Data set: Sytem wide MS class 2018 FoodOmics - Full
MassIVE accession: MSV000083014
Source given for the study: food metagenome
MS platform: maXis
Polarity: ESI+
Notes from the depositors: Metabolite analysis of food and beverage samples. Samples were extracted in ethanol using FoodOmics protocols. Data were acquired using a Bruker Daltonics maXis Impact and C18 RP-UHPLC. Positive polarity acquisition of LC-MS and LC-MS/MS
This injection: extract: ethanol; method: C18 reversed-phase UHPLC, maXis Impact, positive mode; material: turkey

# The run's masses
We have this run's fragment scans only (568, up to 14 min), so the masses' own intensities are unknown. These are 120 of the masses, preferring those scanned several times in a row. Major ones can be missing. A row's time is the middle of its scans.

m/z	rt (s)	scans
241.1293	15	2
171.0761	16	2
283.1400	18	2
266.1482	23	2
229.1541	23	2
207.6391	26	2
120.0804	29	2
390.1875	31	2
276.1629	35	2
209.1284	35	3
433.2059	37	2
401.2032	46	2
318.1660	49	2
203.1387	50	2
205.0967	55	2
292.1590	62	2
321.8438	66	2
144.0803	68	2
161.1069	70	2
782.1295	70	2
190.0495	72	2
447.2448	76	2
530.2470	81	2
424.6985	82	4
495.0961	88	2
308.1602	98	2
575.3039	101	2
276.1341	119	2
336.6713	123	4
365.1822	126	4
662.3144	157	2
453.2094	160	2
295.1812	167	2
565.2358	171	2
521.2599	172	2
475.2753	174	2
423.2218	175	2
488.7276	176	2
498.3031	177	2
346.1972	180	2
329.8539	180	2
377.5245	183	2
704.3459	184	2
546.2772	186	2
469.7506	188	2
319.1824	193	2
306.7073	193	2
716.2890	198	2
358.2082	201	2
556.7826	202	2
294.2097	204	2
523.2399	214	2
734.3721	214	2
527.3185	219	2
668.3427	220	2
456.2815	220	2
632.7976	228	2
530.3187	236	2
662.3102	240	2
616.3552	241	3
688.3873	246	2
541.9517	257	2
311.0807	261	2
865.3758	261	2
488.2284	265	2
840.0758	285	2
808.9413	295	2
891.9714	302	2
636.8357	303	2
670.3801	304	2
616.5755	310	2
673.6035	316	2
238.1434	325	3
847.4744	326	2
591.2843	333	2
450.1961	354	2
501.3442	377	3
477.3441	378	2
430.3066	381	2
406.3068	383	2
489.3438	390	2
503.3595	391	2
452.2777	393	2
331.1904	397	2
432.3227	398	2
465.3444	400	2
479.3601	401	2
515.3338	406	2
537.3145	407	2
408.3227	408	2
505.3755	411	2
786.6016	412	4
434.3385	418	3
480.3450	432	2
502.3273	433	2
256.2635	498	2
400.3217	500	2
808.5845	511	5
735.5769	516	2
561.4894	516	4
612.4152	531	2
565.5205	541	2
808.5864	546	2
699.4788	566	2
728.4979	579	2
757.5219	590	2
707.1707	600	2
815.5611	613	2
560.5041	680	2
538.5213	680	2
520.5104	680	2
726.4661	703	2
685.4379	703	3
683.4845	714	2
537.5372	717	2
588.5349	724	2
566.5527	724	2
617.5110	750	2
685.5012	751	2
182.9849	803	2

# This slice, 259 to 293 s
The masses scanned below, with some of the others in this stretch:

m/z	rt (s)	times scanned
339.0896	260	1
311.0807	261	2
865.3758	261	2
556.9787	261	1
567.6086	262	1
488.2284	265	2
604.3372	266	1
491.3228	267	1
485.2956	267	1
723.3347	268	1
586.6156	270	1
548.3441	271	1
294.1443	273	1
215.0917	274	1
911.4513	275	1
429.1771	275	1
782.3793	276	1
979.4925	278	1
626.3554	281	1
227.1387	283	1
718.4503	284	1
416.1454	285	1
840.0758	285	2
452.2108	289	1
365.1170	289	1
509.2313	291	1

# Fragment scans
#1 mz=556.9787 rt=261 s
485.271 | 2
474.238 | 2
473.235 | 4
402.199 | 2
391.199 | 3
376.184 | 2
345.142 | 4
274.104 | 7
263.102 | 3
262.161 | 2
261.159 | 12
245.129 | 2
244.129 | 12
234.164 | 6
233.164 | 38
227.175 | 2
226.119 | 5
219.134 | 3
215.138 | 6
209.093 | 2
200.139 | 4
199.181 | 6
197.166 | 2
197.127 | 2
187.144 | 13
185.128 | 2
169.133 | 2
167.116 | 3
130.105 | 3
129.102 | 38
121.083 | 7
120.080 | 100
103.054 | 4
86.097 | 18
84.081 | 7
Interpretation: Small ions: 86.097 C5H12N+, 84.081 C5H10N+. Possible markers: 86.097 (leucine or isoleucine immonium).

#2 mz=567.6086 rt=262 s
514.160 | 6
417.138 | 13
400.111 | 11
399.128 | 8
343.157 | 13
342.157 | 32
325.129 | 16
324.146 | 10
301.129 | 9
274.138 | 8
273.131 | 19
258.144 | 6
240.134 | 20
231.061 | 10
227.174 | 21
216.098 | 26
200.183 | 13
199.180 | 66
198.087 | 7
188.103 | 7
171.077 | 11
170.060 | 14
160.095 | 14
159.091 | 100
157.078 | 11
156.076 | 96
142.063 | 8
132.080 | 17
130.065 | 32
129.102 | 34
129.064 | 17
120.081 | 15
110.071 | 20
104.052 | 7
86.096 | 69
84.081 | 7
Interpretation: Small ions: 130.065 C9H8N+, 120.081 C8H10N+, 86.096 C5H12N+, 84.081 C5H10N+. Possible markers: 130.065 (indole methylene), 120.081 (phenylalanine immonium), 86.096 (leucine or isoleucine immonium).

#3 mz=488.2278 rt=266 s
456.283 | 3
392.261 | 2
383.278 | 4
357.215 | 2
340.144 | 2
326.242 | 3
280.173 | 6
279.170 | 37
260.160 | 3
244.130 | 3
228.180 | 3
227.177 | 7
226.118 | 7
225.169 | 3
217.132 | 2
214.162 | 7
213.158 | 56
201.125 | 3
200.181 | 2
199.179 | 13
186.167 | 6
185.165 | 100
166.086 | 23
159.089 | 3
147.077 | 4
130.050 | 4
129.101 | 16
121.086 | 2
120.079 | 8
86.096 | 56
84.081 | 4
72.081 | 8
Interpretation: Tentatively NC(Cc1c[nH]c2ccccc12)C(=O)N1CCCC1C(=O)NC(Cc1c[nH]c2ccccc12)C(=O)O or a related isomer (C27H29N5O4, [M+H]+). A better scan would help confirm this. Estimated probability 0.69.
Peak assignments:
  m/z 279.170 C15H23N2O3+
  m/z 227.177 C17H23+
  m/z 226.118 C10H16N3O3+
  m/z 213.158 C11H21N2O2+
  m/z 185.165 C10H21N2O+
  m/z 166.086 C9H12NO2+
  m/z 147.077 C5H11N2O3+
  m/z 120.079 C8H10N+
  m/z 86.096 C5H12N+
  m/z 72.081 C4H10N+

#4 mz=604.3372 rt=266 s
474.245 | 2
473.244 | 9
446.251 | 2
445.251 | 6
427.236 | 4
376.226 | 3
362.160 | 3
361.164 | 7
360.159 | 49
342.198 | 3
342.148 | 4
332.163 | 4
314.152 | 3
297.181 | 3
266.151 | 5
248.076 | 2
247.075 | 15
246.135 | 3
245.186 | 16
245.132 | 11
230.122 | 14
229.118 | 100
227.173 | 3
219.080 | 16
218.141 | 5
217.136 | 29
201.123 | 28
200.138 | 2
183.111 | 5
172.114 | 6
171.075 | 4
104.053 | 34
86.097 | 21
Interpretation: Ion C27H50N5O8S+, likely [M+H]+ of C27H49N5O8S; structure open. Estimated probability 0.89.
Peak assignments:
  m/z 360.159 C15H26N3O5S+
  m/z 245.186 C12H25N2O3+
  m/z 229.118 C10H17N2O4+
  m/z 217.136 C10H21N2OS+
  m/z 201.123 C9H17N2O3+
  m/z 172.114 C9H18NS+
  m/z 171.075 C7H11N2O3+
  m/z 104.053 C4H10NS+
  m/z 86.097 C5H12N+

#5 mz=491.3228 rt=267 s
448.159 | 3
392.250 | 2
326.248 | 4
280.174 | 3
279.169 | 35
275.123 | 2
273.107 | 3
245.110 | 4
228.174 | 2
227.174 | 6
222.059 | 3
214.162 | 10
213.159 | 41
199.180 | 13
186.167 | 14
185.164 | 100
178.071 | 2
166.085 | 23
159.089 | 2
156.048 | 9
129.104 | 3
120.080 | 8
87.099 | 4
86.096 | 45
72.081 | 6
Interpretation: Ion C26H43N4O5+, likely [M+H]+ of C26H42N4O5; structure open. Estimated probability 0.95. Likely class: Polypeptides.
Peak assignments:
  m/z 279.169 C15H23N2O3+
  m/z 227.174 C12H23N2O2+
  m/z 213.159 C11H21N2O2+
  m/z 199.180 C11H23N2O+
  m/z 185.164 C10H21N2O+
  m/z 166.085 C9H12NO2+
  m/z 120.080 C8H10N+
  m/z 86.096 C5H12N+
  m/z 72.081 C4H10N+
Candidates for C26H42N4O5 [M+H]+, with the chance of each:
  CC(C)CC(N)C(=O)NC(C(=O)NC(CC(C)C)C(=O)NC(Cc1ccccc1)C(=O)O)C(C)C (in silico): 0.06
  CC(C)CC(N)C(=O)NC(CC(C)C)C(=O)NC(C(=O)NC(Cc1ccccc1)C(=O)O)C(C)C: 0.05
  not listed: 0.89

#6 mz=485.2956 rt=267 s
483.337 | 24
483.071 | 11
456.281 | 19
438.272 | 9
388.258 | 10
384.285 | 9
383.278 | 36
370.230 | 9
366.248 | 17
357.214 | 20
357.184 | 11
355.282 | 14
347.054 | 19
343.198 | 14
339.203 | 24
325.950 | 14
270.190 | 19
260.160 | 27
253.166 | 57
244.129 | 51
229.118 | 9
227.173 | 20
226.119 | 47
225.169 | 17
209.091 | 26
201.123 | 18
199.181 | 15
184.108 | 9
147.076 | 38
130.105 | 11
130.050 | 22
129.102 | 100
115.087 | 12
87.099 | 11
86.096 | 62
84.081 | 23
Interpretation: Small ions: 130.050 C5H8NO3+, 115.087 C5H11N2O+, 86.096 C5H12N+, 84.081 C5H10N+. Possible markers: 86.096 (leucine or isoleucine immonium), 84.081 (lysine or pipecolate immonium).

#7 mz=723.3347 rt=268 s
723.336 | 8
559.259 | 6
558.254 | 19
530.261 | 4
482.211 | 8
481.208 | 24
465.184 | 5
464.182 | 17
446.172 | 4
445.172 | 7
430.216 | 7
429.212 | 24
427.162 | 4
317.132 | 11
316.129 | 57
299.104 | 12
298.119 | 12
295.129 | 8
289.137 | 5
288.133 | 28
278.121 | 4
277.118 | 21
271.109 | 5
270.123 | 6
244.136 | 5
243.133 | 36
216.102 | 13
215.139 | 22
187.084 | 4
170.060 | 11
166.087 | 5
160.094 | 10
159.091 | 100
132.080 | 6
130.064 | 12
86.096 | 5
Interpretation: Ion C36H47N6O10+, likely [M+H]+ of C36H46N6O10; structure open. Estimated probability 0.99.
Peak assignments:
  m/z 723.336 C36H47N6O10+ precursor
  m/z 464.182 C25H26N3O6+
  m/z 446.172 C25H24N3O5+
  m/z 316.129 C16H18N3O4+
  m/z 298.119 C16H16N3O3+
  m/z 288.133 C15H18N3O3+
  m/z 270.123 C15H16N3O2+
  m/z 216.102 C13H14NO2+
  m/z 215.139 C10H19N2O3+
  m/z 170.060 C11H8NO+
  m/z 166.087 C9H12NO2+
  m/z 159.091 C10H11N2+
  m/z 132.080 C9H10N+
  m/z 130.064 C9H8N+
  m/z 86.096 C5H12N+
Candidates for C36H46N6O10 [M+H]+, with the chance of each:
  CCC(C)C(N)C(=O)NC(CCC(=O)O)C(=O)NC(Cc1c[nH]c2ccccc12)C(=O)NC(CCC(=O)O)C(=O)NC(Cc1ccccc1)C(=O)O: 0.45
  CC(C)CC(N)C(=O)NC(CCC(=O)O)C(=O)NC(Cc1c[nH]c2ccccc12)C(=O)NC(CCC(=O)O)C(=O)NC(Cc1ccccc1)C(=O)O (in silico): 0.03
  not listed: 0.52

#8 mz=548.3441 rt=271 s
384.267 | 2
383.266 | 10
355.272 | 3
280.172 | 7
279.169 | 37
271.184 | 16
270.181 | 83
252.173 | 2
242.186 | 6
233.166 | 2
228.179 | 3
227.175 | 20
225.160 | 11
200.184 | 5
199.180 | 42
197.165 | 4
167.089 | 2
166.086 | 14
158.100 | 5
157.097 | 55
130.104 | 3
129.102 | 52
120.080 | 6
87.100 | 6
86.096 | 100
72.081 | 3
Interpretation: Ion C28H46N5O6+, likely [M+H]+ of C28H45N5O6; structure open. Estimated probability 1.00.
Peak assignments:
  m/z 279.169 C15H23N2O3+
  m/z 270.181 C13H24N3O3+
  m/z 242.186 C12H24N3O2+
  m/z 227.175 C12H23N2O2+
  m/z 225.160 C12H21N2O2+
  m/z 199.180 C11H23N2O+
  m/z 166.086 C9H12NO2+
  m/z 157.097 C7H13N2O2+
  m/z 120.080 C8H10N+
  m/z 86.096 C5H12N+

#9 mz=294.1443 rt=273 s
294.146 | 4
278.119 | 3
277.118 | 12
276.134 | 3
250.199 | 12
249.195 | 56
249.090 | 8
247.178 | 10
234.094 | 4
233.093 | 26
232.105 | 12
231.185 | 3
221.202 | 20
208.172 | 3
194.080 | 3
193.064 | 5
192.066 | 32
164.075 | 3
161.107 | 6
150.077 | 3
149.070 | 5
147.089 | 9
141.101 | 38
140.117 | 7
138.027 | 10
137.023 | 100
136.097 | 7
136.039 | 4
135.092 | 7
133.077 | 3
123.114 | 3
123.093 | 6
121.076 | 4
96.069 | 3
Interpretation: Mass differences fit NH3 to 277.118. Small ions: 123.093 C7H11N2+.

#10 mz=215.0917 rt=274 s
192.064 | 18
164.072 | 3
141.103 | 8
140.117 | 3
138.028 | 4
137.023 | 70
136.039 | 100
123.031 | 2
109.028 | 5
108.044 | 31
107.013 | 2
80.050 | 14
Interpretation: Small ions: 141.103 C7H13N2O+, 80.050 C5H6N+.

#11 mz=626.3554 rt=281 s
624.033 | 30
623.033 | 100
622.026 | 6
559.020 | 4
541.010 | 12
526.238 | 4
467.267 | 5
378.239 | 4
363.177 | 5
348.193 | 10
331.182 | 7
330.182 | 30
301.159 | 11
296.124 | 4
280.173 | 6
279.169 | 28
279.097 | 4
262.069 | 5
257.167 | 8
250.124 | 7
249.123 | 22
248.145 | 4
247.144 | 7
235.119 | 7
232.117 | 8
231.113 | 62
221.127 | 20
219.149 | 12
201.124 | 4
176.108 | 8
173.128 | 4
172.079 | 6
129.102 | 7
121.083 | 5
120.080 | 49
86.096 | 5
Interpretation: Ion formula probably C32H52NO11+. A better scan would help confirm this. Some main peaks are unassigned, so the spectrum may be mixed.

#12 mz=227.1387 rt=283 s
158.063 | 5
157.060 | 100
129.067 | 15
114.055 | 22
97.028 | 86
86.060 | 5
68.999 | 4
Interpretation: Tentatively pentobarbital, CCCC(C)C1(CC)C(=O)NC(=O)NC1=O (C11H18N2O3, [M+H]+). Estimated probability 0.58. Likely class: Azolidines.
Peak assignments:
  m/z 157.060 C6H9N2O3+ (loss of C5H10)
  m/z 114.055 C5H8NO2+
  m/z 97.028 C5H5O2+
  m/z 86.060 C4H8NO+
Candidates for C11H18N2O3 [M+H]+, with the chance of each:
  pentobarbital, CCCC(C)C1(CC)C(=O)NC(=O)NC1=O: 0.58
  5-ethyl-5-pentan-3-yl-1,3-diazinane-2,4,6-trione, CCC(CC)C1(CC)C(=O)NC(=O)NC1=O: 0.06
  Amobarbital, CCC1(CCC(C)C)C(=O)N=C(O)NC1=O: 0.06
  5-ethyl-1-pentan-2-yl-1,3-diazinane-2,4,6-trione, CCCC(C)N1C(=O)NC(=O)C(CC)C1=O: 0.05
  not listed: 0.25

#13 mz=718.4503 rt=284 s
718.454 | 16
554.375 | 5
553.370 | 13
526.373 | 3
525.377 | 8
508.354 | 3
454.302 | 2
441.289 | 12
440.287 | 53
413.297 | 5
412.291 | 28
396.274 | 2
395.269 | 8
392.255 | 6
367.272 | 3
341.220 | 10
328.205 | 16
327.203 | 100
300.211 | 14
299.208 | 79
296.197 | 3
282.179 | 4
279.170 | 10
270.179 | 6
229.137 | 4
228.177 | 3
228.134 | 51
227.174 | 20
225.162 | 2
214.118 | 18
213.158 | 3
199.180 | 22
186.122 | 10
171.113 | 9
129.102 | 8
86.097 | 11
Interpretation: Ion C36H60N7O8+, likely [M+H]+ of C36H59N7O8; structure open. Estimated probability 0.89. Likely class: Polypeptides.
Peak assignments:
  m/z 718.454 C36H60N7O8+ precursor
  m/z 395.269 C25H35N2O2+
  m/z 299.208 C14H27N4O3+
  m/z 279.170 C15H23N2O3+
  m/z 228.134 C10H18N3O3+
  m/z 227.174 C12H23N2O2+
  m/z 214.118 C9H16N3O3+
  m/z 199.180 C11H23N2O+
  m/z 171.113 C8H15N2O2+
  m/z 86.097 C5H12N+

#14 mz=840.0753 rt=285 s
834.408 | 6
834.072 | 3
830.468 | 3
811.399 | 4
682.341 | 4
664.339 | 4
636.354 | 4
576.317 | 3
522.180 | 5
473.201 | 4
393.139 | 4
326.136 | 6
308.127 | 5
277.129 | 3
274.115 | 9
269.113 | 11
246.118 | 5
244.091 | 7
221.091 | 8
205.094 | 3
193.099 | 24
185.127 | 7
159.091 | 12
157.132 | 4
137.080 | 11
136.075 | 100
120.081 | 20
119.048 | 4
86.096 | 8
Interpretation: Small ions: 120.081 C8H10N+, 86.096 C5H12N+. Possible markers: 120.081 (phenylalanine immonium).

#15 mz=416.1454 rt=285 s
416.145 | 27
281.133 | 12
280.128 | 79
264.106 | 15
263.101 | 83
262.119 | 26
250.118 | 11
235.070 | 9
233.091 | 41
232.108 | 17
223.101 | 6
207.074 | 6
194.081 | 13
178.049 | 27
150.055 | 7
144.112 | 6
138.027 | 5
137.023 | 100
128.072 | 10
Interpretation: Ion C20H22N3O7+, likely [M+H]+ of C20H21N3O7; structure open. Estimated probability 0.91.
Peak assignments:
  m/z 416.145 C20H22N3O7+ precursor
  m/z 280.128 C13H18N3O4+
  m/z 263.101 C13H15N2O4+
  m/z 250.118 C12H16N3O3+
  m/z 235.070 C11H11N2O4+
  m/z 233.091 C12H13N2O3+
  m/z 232.108 C12H14N3O2+
  m/z 194.081 C10H12NO3+
  m/z 178.049 C9H8NO3+
  m/z 150.055 C8H8NO2+
  m/z 144.112 C6H14N3O+
  m/z 137.023 C7H5O3+
Candidates for C20H21N3O7 [M+H]+, with the chance of each:
  O=C(NCCCNC(=O)C1COC(c2cccc(O)c2O)=N1)c1cccc(O)c1O (in silico): 0.14
  not listed: 0.86

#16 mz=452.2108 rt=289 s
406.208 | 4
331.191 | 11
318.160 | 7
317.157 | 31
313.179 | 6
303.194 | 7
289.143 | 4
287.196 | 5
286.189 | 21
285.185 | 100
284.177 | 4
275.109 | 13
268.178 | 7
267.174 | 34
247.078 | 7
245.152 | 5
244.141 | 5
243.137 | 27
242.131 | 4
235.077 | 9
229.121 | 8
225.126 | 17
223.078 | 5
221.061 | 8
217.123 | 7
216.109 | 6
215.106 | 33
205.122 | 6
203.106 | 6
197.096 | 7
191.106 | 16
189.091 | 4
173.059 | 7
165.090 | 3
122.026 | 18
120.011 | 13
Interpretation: Ion C23H34NO6S+, likely [M+H]+ of C23H33NO6S; structure open. Estimated probability 0.92. Likely class: Prenol lipids.
Peak assignments:
  m/z 317.157 C19H25O2S+
  m/z 313.179 C20H25O3+
  m/z 303.194 C19H27O3+
  m/z 289.143 C17H21O4+
  m/z 285.185 C19H25O2+
  m/z 275.109 C16H19O2S+
  m/z 267.174 C19H23O+
  m/z 247.078 C14H15O2S+
  m/z 245.152 C16H21O2+
  m/z 243.137 C16H19O2+
  m/z 235.077 C13H15O2S+
  m/z 229.121 C15H17O2+
  m/z 225.126 C16H17O+
  m/z 223.078 C12H15O2S+
  m/z 221.061 C12H13O2S+
  m/z 217.123 C14H17O2+
  m/z 215.106 C14H15O2+
  m/z 205.122 C13H17O2+
  m/z 203.106 C13H15O2+
  m/z 197.096 C14H13O+
  m/z 191.106 C12H15O2+
  m/z 173.059 C11H9O2+
  m/z 122.026 C3H8NO2S+
  m/z 120.011 C3H6NO2S+

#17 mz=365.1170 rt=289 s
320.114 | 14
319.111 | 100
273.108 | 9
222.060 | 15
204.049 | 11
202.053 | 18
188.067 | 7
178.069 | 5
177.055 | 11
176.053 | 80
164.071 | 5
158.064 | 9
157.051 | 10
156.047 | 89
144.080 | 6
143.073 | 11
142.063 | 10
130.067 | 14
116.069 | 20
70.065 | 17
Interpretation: Mass differences fit CH2O2 to 319.111. Small ions: 116.069 C5H10NO2+, 70.065 C4H8N+. Possible markers: 70.065 (proline immonium).

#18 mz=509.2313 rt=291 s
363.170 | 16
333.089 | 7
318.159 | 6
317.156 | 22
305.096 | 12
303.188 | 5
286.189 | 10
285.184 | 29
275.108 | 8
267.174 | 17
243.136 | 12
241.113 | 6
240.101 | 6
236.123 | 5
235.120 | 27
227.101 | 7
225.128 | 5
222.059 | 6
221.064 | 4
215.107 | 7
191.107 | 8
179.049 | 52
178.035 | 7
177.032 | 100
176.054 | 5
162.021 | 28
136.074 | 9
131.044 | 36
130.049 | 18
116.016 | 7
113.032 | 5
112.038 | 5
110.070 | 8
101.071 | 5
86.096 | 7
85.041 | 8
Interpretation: Mass differences fit C6H10O4 to 363.170. Small ions: 130.049 C5H8NO3+, 86.096 C5H12N+.

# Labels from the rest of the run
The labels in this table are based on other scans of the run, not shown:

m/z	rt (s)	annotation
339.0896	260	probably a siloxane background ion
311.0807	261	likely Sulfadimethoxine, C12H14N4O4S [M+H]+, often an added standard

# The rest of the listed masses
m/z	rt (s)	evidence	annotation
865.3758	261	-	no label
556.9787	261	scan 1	no label
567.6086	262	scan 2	no label
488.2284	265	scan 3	tentatively NC(Cc1c[nH]c2ccccc12)C(=O)N1CCCC1C(=O)NC(Cc1c[nH]c2ccccc12)C(=O)O or an isomer, C27H29N5O4 [M+H]+
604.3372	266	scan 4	probably C27H49N5O8S [M+H]+
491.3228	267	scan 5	probably C26H42N4O5 [M+H]+
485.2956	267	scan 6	no label
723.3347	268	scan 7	probably C36H46N6O10 [M+H]+
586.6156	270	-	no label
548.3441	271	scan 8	probably C28H45N5O6 [M+H]+
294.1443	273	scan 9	no label
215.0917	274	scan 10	no label
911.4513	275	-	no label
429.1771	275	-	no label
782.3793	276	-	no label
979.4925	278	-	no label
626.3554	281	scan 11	tentatively C32H52NO11+ (the spectrum may be mixed)
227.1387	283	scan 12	tentatively pentobarbital, C11H18N2O3 [M+H]+
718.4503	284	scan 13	probably C36H59N7O8 [M+H]+
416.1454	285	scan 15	probably C20H21N3O7 [M+H]+
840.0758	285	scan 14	no label
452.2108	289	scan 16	probably C23H33NO6S [M+H]+
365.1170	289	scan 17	no label
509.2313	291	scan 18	no label